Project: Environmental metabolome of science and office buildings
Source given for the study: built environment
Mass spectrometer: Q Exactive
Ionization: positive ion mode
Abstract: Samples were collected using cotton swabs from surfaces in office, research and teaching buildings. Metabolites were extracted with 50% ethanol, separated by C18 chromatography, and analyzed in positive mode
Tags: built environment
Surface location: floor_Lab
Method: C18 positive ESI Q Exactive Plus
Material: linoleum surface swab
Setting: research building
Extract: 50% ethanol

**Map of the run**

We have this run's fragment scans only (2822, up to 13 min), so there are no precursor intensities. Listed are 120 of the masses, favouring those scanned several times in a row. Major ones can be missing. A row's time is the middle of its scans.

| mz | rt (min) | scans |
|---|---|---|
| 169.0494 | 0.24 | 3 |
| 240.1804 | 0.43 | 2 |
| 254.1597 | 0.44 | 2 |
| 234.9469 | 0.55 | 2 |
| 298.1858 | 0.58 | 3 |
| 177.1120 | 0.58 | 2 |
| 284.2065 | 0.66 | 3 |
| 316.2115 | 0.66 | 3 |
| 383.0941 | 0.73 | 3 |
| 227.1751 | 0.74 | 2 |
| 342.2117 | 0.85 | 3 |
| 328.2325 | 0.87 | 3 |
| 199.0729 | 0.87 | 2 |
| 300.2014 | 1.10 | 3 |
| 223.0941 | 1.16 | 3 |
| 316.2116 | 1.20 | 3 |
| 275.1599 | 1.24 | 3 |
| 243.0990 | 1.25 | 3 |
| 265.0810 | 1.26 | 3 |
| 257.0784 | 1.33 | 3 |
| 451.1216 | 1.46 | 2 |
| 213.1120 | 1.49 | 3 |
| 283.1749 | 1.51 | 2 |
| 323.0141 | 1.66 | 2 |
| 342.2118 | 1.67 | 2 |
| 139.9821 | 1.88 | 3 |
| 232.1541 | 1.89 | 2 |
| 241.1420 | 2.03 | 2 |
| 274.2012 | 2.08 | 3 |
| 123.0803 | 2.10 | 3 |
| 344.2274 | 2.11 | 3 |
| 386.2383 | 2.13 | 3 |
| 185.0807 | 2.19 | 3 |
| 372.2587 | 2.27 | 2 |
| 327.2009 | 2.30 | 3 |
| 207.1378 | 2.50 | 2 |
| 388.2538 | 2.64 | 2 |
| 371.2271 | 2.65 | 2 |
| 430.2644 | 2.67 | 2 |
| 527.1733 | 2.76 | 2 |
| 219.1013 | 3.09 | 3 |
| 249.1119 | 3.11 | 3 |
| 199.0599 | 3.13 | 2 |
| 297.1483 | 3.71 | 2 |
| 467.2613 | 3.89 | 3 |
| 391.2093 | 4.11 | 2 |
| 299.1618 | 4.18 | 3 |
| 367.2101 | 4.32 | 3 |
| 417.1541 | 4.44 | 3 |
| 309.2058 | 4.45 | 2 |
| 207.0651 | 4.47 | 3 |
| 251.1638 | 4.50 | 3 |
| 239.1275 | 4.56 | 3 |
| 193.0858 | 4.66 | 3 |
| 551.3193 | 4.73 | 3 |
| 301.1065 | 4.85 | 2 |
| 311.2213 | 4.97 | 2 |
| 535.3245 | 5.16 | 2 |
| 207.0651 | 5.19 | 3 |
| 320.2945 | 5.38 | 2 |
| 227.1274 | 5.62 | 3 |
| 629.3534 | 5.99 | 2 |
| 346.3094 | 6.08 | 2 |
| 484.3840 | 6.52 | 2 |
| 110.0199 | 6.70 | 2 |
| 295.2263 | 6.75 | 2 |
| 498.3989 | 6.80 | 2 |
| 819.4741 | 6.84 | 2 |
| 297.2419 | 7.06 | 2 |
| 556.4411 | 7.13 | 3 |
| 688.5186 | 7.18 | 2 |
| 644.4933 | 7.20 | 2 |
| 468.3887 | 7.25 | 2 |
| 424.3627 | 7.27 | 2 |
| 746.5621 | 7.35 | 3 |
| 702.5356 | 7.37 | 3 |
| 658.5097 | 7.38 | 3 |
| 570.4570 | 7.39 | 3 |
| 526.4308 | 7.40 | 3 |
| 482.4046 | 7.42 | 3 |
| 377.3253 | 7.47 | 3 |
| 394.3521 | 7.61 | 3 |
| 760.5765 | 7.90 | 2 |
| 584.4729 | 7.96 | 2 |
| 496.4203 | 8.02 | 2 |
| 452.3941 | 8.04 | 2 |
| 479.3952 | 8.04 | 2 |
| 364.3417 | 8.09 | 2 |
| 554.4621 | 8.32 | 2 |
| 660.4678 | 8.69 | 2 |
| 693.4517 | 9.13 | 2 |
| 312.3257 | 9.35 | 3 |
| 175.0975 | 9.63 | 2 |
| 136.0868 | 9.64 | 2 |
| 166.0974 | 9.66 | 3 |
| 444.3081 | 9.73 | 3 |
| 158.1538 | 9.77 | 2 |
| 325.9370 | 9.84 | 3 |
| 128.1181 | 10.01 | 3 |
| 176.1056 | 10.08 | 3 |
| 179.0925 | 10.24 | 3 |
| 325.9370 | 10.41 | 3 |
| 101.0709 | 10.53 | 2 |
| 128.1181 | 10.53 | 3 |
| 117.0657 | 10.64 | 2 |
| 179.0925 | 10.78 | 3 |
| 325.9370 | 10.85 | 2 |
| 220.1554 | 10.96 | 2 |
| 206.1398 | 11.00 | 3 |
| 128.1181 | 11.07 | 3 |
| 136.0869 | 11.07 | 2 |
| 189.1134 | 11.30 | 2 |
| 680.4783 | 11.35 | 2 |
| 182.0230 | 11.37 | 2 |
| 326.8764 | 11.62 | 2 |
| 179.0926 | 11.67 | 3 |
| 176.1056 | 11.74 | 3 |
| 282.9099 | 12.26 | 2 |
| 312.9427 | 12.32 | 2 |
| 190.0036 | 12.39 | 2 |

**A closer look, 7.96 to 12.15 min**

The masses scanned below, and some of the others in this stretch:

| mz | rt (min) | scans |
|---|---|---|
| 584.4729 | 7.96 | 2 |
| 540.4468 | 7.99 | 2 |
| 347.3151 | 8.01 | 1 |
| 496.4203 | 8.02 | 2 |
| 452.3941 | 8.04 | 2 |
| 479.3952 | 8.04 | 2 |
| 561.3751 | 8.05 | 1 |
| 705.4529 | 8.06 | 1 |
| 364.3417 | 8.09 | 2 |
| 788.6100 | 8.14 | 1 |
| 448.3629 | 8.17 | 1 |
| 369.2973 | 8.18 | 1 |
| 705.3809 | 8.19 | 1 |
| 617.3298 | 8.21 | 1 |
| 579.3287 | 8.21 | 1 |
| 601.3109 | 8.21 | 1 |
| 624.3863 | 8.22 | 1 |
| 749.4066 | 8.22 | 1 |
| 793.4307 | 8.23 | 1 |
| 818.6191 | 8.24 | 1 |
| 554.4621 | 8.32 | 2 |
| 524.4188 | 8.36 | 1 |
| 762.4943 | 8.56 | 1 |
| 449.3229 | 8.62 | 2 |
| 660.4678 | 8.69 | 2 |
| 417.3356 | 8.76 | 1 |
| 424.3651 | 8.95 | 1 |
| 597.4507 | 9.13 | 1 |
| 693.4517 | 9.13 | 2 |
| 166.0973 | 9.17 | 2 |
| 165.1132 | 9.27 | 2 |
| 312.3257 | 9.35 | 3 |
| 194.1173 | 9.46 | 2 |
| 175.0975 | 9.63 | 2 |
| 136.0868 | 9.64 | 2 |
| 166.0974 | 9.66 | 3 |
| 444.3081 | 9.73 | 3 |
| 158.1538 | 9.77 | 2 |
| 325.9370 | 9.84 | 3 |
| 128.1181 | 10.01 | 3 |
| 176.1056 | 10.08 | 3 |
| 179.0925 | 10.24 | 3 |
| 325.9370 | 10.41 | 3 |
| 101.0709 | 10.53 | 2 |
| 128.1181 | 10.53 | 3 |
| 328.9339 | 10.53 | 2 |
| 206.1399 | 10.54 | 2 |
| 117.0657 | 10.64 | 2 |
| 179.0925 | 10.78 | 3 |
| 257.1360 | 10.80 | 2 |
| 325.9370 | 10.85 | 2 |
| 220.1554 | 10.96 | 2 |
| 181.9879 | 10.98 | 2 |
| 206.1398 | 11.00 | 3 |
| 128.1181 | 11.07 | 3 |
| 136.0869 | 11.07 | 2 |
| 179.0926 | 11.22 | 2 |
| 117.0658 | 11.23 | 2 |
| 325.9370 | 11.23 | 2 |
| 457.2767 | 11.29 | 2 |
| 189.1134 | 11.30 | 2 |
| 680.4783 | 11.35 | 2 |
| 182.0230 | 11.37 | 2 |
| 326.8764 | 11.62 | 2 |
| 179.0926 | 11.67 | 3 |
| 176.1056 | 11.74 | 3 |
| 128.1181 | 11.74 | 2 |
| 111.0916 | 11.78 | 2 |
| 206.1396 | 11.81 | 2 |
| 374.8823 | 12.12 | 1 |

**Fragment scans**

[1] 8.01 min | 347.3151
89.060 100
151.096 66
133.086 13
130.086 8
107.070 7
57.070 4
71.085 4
Likely 2-[2-(2-tetradecoxyethoxy)ethoxy]ethanol, CCCCCCCCCCCCCCOCCOCCOCCO or a close isomer (C20H42O4, [M+H]+). Class: Organooxygen compounds.
Peak formulas, by exact mass: 57.070 C4H9+ | 71.085 C5H11+ | 107.070 C4H11O3+ | 151.096 C6H15O4+

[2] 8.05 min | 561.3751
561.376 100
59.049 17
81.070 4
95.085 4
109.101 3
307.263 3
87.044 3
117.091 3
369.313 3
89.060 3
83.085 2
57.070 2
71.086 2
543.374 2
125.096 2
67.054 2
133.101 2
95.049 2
Ion formula probably C28H58KO8+. Another ion of the same compound would help confirm this.
Peak formulas, by exact mass: 57.070 C4H9+ | 59.049 C3H7O+ | 67.054 C5H7+ | 71.086 C5H11+ | 81.070 C6H9+ | 83.085 C6H11+ | 87.044 C4H7O2+ | 95.049 C6H7O+ | 95.085 C7H11+ | 109.101 C8H13+ | 117.091 C6H13O2+ | 125.096 C8H13O+ | 133.101 C10H13+ | 307.263 C20H35O2+ | 561.376 C28H58KO8+ precursor

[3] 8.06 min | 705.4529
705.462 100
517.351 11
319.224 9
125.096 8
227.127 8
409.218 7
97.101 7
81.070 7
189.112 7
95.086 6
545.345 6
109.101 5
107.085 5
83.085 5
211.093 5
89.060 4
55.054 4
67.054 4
By mass alone: 125.096 C8H13O+, 109.101 C8H13+, 107.085 C8H11+, 97.101 C7H13+, 95.086 C7H11+, 89.060 C4H9O2+, 83.085 C6H11+, 81.070 C6H9+, 67.054 C5H7+, 55.054 C4H7+. Candidate ion formulas, none certain: C38H66NaO10+, score 0.40. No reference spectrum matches.

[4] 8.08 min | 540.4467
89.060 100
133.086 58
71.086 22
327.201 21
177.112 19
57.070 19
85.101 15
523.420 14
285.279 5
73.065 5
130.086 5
[M+NH4]+ of C28H58O8; a weak lead is CCCCCCCCCCCCCCOCCOCCOCCOCCOCCOCCOCCO or something close to it. Class: Organooxygen compounds.
Peak formulas, by exact mass: 57.070 C4H9+ | 71.086 C5H11+ | 73.065 C4H9O+ | 85.101 C6H13+ | 285.279 C18H37O2+ | 327.201 C14H31O8+ | 523.420 C28H59O8+ loss of NH3

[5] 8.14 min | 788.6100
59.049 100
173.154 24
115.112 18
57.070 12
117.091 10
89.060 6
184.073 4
C40H86NO13+; most likely C40H82O13 as [M+NH4]+. No structure assigned. Class: Organooxygen compounds.
Peak formulas, by exact mass: 57.070 C4H9+ | 59.049 C3H7O+ | 89.060 C4H9O2+ | 115.112 C7H15O+ | 117.091 C6H13O2+ | 173.154 C10H21O2+
Chance of each structure for C40H82O13 [M+NH4]+: CCCCOCC(C)OCC(C)OCC(C)OCC(C)OCC(C)OCC(C)OCC(C)OCC(C)OCC(C)OCC(C)OCC(C)OCC(C)O 40% | CCCCOC(C)COC(C)COC(C)COC(C)COC(C)COC(C)COC(C)COC(C)COC(C)COC(C)COC(C)COC(C)CO 26% | not listed 34%

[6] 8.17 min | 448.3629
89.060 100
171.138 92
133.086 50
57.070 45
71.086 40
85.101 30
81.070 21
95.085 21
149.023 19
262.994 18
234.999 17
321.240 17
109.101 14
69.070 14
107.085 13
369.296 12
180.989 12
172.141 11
Ion formula probably C24H50NO6+. Another ion of the same compound would help confirm this.
Peak formulas, by exact mass: 57.070 C4H9+ | 69.070 C5H9+ | 71.086 C5H11+ | 81.070 C6H9+ | 85.101 C6H13+ | 95.085 C7H11+ | 107.085 C8H11+ | 109.101 C8H13+ | 171.138 C10H19O2+

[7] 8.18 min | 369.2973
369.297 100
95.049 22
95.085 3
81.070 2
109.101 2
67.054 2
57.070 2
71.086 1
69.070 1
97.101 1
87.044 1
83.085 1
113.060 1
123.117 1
[M+Na]+ of C20H42O4; a weak lead is 2-[2-(2-tetradecoxyethoxy)ethoxy]ethanol, CCCCCCCCCCCCCCOCCOCCOCCO or something close to it. Another ion of the same compound would help confirm this.
Peak formulas, by exact mass: 57.070 C4H9+ | 67.054 C5H7+ | 69.070 C5H9+ | 71.086 C5H11+ | 81.070 C6H9+ | 83.085 C6H11+ | 87.044 C4H7O2+ | 95.049 C6H7O+ | 95.085 C7H11+ | 97.101 C7H13+ | 109.101 C8H13+ | 113.060 C6H9O2+ | 123.117 C9H15+ | 369.297 C20H42NaO4+ precursor

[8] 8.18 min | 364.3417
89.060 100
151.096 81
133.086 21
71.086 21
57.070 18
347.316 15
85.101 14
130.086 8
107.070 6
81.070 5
Elutes with scan 1, and the two masses fit one molecule, C20H42O4, as [M+H]+ there and [M+NH4]+ here. [M+NH4]+ of C20H42O4; a weak lead is 2-[2-(2-tetradecoxyethoxy)ethoxy]ethanol, CCCCCCCCCCCCCCOCCOCCOCCO or something close to it. Class: Organooxygen compounds.
Peak formulas, by exact mass: 57.070 C4H9+ | 71.086 C5H11+ | 81.070 C6H9+ | 85.101 C6H13+ | 107.070 C4H11O3+ | 151.096 C6H15O4+ | 347.316 C20H43O4+ loss of NH3

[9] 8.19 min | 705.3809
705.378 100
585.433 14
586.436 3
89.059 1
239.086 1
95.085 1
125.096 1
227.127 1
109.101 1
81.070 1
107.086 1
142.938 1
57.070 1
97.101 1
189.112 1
By mass alone: 125.096 C8H13O+, 109.101 C8H13+, 107.086 C8H11+, 95.085 C7H11+, 89.059 C4H9O2+, 81.070 C6H9+. No formula scored well. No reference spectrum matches.

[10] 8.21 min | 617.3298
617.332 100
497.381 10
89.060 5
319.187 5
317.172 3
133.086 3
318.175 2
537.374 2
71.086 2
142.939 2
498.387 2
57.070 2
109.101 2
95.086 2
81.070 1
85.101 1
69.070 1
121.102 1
Losses from the precursor: SO3 to 537.374. By mass alone: 133.086 C6H13O3+, 121.102 C9H13+, 109.101 C8H13+, 95.086 C7H11+, 89.060 C4H9O2+, 85.101 C6H13+, 81.070 C6H9+, 71.086 C5H11+, 69.070 C5H9+, 57.070 C4H9+. No formula scored well. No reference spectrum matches.

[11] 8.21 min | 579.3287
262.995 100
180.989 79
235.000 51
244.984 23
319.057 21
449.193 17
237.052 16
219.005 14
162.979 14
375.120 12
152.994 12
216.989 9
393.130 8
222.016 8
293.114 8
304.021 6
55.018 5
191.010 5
Ion formula probably C28H52O10P+.
Peak formulas, by exact mass: 55.018 C3H3O+ | 152.994 C3H6O5P+ | 162.979 C4H4O5P+ | 180.989 C4H6O6P+ | 191.010 C6H8O5P+ | 216.989 C7H6O6P+ | 219.005 C7H8O6P+ | 235.000 C7H8O7P+ | 237.052 C8H14O6P+ | 244.984 C8H6O7P+ | 262.995 C8H8O8P+ | 293.114 C12H22O6P+ | 393.130 C16H26O9P+ | 449.193 C20H34O9P+

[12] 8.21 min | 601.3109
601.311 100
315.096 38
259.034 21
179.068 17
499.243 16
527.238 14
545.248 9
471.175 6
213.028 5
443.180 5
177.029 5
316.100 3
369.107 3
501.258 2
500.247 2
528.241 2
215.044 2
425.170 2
C28H51NaO10P+; most likely C28H51O10P as [M+Na]+. No structure assigned.
Peak formulas, by exact mass: 177.029 C4H11NaO4P+ | 179.068 C8H12NaO3+ | 213.028 C7H11NaO4P+ | 215.044 C7H13NaO4P+ | 259.034 C8H13NaO6P+ | 315.096 C12H21NaO6P+ | 369.107 C15H23NaO7P+ | 425.170 C19H31NaO7P+ | 443.180 C19H33NaO8P+ | 471.175 C20H33NaO9P+ | 499.243 C23H41NaO8P+ | 501.258 C23H43NaO8P+ | 527.238 C24H41NaO9P+ loss of C4H10O | 545.248 C24H43NaO10P+ loss of C4H8 | 601.311 C28H51NaO10P+ precursor

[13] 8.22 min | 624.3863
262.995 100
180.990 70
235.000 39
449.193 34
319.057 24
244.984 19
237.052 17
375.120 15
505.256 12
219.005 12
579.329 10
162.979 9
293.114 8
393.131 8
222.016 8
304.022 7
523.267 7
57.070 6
Ion formula probably C30H59NO10P+.
Peak formulas, by exact mass: 57.070 C4H9+ | 162.979 C4H4O5P+ | 180.990 C4H6O6P+ | 219.005 C7H8O6P+ | 222.016 C6H9NO6P+ | 235.000 C7H8O7P+ | 237.052 C8H14O6P+ | 244.984 C8H6O7P+ | 262.995 C8H8O8P+ | 293.114 C12H22O6P+ | 319.057 C12H16O8P+ | 523.267 C24H44O10P+ | 579.329 C28H52O10P+ loss of C2H7N

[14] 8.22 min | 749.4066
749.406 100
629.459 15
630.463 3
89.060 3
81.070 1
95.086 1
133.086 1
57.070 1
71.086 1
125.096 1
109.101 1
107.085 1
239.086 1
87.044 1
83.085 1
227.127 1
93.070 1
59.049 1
By mass alone: 133.086 C6H13O3+, 125.096 C8H13O+, 109.101 C8H13+, 107.085 C8H11+, 95.086 C7H11+, 89.060 C4H9O2+, 81.070 C6H9+, 71.086 C5H11+, 57.070 C4H9+. No formula scored well. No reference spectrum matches.

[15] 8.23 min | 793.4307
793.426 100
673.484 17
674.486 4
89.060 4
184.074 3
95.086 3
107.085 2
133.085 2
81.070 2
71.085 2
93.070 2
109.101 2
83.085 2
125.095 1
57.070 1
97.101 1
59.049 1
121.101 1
By mass alone: 121.101 C9H13+, 109.101 C8H13+, 107.085 C8H11+, 97.101 C7H13+, 95.086 C7H11+, 93.070 C7H9+, 89.060 C4H9O2+, 83.085 C6H11+, 81.070 C6H9+, 71.085 C5H11+, 59.049 C3H7O+, 57.070 C4H9+. No formula scored well. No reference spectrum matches.

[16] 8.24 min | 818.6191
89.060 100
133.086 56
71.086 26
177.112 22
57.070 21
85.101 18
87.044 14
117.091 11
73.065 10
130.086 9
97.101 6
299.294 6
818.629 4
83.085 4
[M+NH4]+ of C41H84O14; a weak lead is CCCCCCCCCCCCCCCOCCOCCOCCOCCOCCOCCOCCOCCOCCOCCOCCOCCOCCO or something close to it.
Peak formulas, by exact mass: 57.070 C4H9+ | 71.086 C5H11+ | 73.065 C4H9O+ | 83.085 C6H11+ | 85.101 C6H13+ | 87.044 C4H7O2+ | 89.060 C4H9O2+ | 97.101 C7H13+ | 117.091 C6H13O2+ | 133.086 C6H13O3+ | 177.112 C8H17O4+ | 299.294 C19H39O2+

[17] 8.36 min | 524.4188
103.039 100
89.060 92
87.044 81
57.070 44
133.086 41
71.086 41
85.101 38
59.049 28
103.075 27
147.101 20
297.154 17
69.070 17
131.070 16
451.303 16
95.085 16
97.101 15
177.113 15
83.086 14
By mass alone: 147.101 C7H15O3+, 133.086 C6H13O3+, 131.070 C6H11O3+, 103.075 C5H11O2+, 103.039 C4H7O3+, 97.101 C7H13+, 95.085 C7H11+, 89.060 C4H9O2+, 87.044 C4H7O2+, 85.101 C6H13+, 83.086 C6H11+, 71.086 C5H11+, 69.070 C5H9+, 59.049 C3H7O+, 57.070 C4H9+. No formula scored well. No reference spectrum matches.

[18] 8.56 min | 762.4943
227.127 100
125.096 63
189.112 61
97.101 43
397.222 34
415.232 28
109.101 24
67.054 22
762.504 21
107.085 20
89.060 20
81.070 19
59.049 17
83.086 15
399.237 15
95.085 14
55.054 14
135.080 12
By mass alone: 125.096 C8H13O+, 109.101 C8H13+, 107.085 C8H11+, 97.101 C7H13+, 95.085 C7H11+, 89.060 C4H9O2+, 83.086 C6H11+, 81.070 C6H9+, 67.054 C5H7+, 59.049 C3H7O+, 55.054 C4H7+. No formula scored well. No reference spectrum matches.

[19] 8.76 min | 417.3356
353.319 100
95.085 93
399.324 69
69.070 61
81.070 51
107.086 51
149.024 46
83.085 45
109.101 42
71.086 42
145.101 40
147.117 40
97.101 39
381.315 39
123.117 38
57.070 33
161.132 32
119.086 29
C27H45O3+; most likely C27H44O3 as [M+H]+. No structure assigned. Class: Steroids and steroid derivatives.
Peak formulas, by exact mass: 57.070 C4H9+ | 69.070 C5H9+ | 71.086 C5H11+ | 81.070 C6H9+ | 83.085 C6H11+ | 95.085 C7H11+ | 97.101 C7H13+ | 107.086 C8H11+ | 109.101 C8H13+ | 119.086 C9H11+ | 123.117 C9H15+ | 145.101 C11H13+ | 147.117 C11H15+ | 149.024 C8H5O3+ | 161.132 C12H17+ | 353.319 C26H41+ loss of CH2O2 + H2O | 381.315 C27H41O+ loss of 2 H2O

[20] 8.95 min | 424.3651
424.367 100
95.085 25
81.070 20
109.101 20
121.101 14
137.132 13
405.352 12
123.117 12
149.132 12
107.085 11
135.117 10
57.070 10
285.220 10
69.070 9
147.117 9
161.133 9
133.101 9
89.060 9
By mass alone: 161.133 C12H17+, 149.132 C11H17+, 147.117 C11H15+, 137.132 C10H17+, 135.117 C10H15+, 133.101 C10H13+, 123.117 C9H15+, 121.101 C9H13+, 109.101 C8H13+, 107.085 C8H11+, 95.085 C7H11+, 89.060 C4H9O2+, 81.070 C6H9+, 69.070 C5H9+, 57.070 C4H9+. No formula scored well. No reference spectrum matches.

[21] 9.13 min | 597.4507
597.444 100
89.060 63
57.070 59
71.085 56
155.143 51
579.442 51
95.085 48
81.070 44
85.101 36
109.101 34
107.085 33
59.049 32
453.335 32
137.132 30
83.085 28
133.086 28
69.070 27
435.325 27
By mass alone: 155.143 C10H19O+, 137.132 C10H17+, 133.086 C6H13O3+, 109.101 C8H13+, 107.085 C8H11+, 95.085 C7H11+, 89.060 C4H9O2+, 85.101 C6H13+, 83.085 C6H11+, 81.070 C6H9+, 71.085 C5H11+, 69.070 C5H9+, 59.049 C3H7O+, 57.070 C4H9+. No formula scored well. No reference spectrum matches.

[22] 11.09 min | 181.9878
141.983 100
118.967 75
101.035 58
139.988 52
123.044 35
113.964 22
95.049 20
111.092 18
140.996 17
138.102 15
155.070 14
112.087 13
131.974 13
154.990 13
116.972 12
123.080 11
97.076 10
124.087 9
No formula scored well. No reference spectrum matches.

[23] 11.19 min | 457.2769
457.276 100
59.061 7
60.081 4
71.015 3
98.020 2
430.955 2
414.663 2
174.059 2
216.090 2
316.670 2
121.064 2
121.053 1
By mass alone: 121.064 C8H9O+, 60.081 C3H10N+, 59.061 C2H7N2+. No formula scored well. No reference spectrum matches.

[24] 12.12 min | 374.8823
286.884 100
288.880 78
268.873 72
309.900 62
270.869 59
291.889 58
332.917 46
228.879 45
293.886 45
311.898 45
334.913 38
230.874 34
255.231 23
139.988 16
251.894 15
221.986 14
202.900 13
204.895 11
Likely inorganic or metal-containing ion.

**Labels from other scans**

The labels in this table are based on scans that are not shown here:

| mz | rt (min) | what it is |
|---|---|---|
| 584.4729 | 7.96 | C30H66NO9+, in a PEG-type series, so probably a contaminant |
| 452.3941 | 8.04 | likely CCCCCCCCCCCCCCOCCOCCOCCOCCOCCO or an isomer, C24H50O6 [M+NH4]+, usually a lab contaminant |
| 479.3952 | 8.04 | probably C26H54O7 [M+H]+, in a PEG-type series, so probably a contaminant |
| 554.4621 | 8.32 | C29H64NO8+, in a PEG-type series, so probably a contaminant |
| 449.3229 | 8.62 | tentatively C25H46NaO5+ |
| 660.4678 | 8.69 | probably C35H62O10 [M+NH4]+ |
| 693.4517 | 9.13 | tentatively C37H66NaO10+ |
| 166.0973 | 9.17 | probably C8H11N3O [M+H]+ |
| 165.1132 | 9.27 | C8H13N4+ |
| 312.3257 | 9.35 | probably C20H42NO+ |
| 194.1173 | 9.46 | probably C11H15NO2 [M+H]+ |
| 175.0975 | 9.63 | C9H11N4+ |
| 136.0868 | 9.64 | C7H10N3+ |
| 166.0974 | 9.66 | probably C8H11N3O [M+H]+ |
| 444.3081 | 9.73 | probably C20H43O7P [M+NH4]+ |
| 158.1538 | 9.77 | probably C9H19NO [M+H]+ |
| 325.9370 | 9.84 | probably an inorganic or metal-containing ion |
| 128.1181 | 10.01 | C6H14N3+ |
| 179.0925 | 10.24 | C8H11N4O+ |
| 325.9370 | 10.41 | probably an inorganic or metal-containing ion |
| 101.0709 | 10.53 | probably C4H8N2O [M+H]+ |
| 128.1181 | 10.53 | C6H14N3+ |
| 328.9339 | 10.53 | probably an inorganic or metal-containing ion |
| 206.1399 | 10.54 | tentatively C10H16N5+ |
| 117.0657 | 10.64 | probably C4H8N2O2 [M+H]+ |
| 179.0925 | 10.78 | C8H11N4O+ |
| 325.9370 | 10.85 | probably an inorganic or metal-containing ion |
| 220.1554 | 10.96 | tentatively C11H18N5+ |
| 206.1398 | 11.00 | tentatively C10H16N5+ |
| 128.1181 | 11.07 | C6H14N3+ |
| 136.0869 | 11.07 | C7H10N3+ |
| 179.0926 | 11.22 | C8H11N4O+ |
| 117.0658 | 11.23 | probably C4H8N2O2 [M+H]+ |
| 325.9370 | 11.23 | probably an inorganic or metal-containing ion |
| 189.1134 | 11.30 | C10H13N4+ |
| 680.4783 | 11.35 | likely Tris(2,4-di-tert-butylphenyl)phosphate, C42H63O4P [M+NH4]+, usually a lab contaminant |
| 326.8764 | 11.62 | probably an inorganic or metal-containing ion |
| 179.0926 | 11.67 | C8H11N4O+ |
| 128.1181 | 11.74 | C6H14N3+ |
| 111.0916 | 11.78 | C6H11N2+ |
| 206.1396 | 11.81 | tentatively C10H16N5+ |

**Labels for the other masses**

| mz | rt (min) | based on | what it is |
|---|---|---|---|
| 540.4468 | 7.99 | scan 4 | tentatively CCCCCCCCCCCCCCOCCOCCOCCOCCOCCOCCOCCO or an isomer, C28H58O8 [M+NH4]+, usually a lab contaminant |
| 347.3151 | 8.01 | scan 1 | likely 2-[2-(2-tetradecoxyethoxy)ethoxy]ethanol or an isomer, C20H42O4 [M+H]+, usually a lab contaminant |
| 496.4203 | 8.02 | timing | probably [M+NH4]+ of the molecule that gives 479.3952 (C26H54O7), in a PEG-type series, so probably a contaminant |
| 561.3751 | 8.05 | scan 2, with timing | probably [M+K]+ of the molecule that gives 540.4468 (tentatively CCCCCCCCCCCCCCOCCOCCOCCOCCOCCOCCOCCO or an isomer), usually a lab contaminant |
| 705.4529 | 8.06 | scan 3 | unknown |
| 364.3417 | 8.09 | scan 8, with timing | probably [M+NH4]+ of the molecule that gives 347.3151 (likely 2-[2-(2-tetradecoxyethoxy)ethoxy]ethanol or an isomer), usually a lab contaminant |
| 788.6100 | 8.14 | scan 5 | probably C40H82O13 [M+NH4]+ |
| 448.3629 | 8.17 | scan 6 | tentatively C24H50NO6+ |
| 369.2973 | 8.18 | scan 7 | tentatively 2-[2-(2-tetradecoxyethoxy)ethoxy]ethanol or an isomer, C20H42O4 [M+Na]+, usually a lab contaminant |
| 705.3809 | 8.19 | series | likely a PEG-type polymer or detergent, in a series 44.026 Da apart in neutral mass |
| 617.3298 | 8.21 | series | likely a PEG-type polymer or detergent, in a series 44.026 Da apart in neutral mass |
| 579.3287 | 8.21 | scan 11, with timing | probably [M+H]+ of the molecule that gives 601.3109 (C28H51O10P) |
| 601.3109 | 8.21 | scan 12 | probably C28H51O10P [M+Na]+ |
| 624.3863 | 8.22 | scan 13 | tentatively C30H59NO10P+ |
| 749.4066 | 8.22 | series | likely a PEG-type polymer or detergent, in a series 44.026 Da apart in neutral mass |
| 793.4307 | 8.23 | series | likely a PEG-type polymer or detergent, in a series 44.026 Da apart in neutral mass |
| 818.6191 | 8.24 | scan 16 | tentatively CCCCCCCCCCCCCCCOCCOCCOCCOCCOCCOCCOCCOCCOCCOCCOCCOCCOCCO or an isomer, C41H84O14 [M+NH4]+, usually a lab contaminant |
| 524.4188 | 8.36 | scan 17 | unknown |
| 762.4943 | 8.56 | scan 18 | unknown |
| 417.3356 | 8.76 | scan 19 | probably C27H44O3 [M+H]+ |
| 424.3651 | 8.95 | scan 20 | unknown |
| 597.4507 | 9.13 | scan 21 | unknown |
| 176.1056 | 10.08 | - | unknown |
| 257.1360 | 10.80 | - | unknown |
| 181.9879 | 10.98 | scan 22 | unknown |
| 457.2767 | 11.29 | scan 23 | unknown |
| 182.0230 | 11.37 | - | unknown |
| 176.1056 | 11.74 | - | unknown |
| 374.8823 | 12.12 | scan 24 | probably an inorganic or metal-containing ion |

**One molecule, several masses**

- At 7.99 min, 2 masses probably come from one molecule, tentatively CCCCCCCCCCCCCCOCCOCCOCCOCCOCCOCCOCCO or an isomer (C28H58O8), usually a lab contaminant: 540.4468 [M+NH4]+ and 561.3751 [M+K]+.
- At 8.01 min, 2 masses probably come from one molecule, likely 2-[2-(2-tetradecoxyethoxy)ethoxy]ethanol or an isomer (C20H42O4), usually a lab contaminant: 347.3151 [M+H]+ and 364.3417 [M+NH4]+.
- At 8.04 min, 2 masses probably come from one molecule, C26H54O7, in a PEG-type series, so probably a contaminant: 479.3952 [M+H]+ and 496.4203 [M+NH4]+.
- At 8.21 min, 2 masses probably come from one molecule, C28H51O10P: 601.3109 [M+Na]+ and 579.3287 [M+H]+.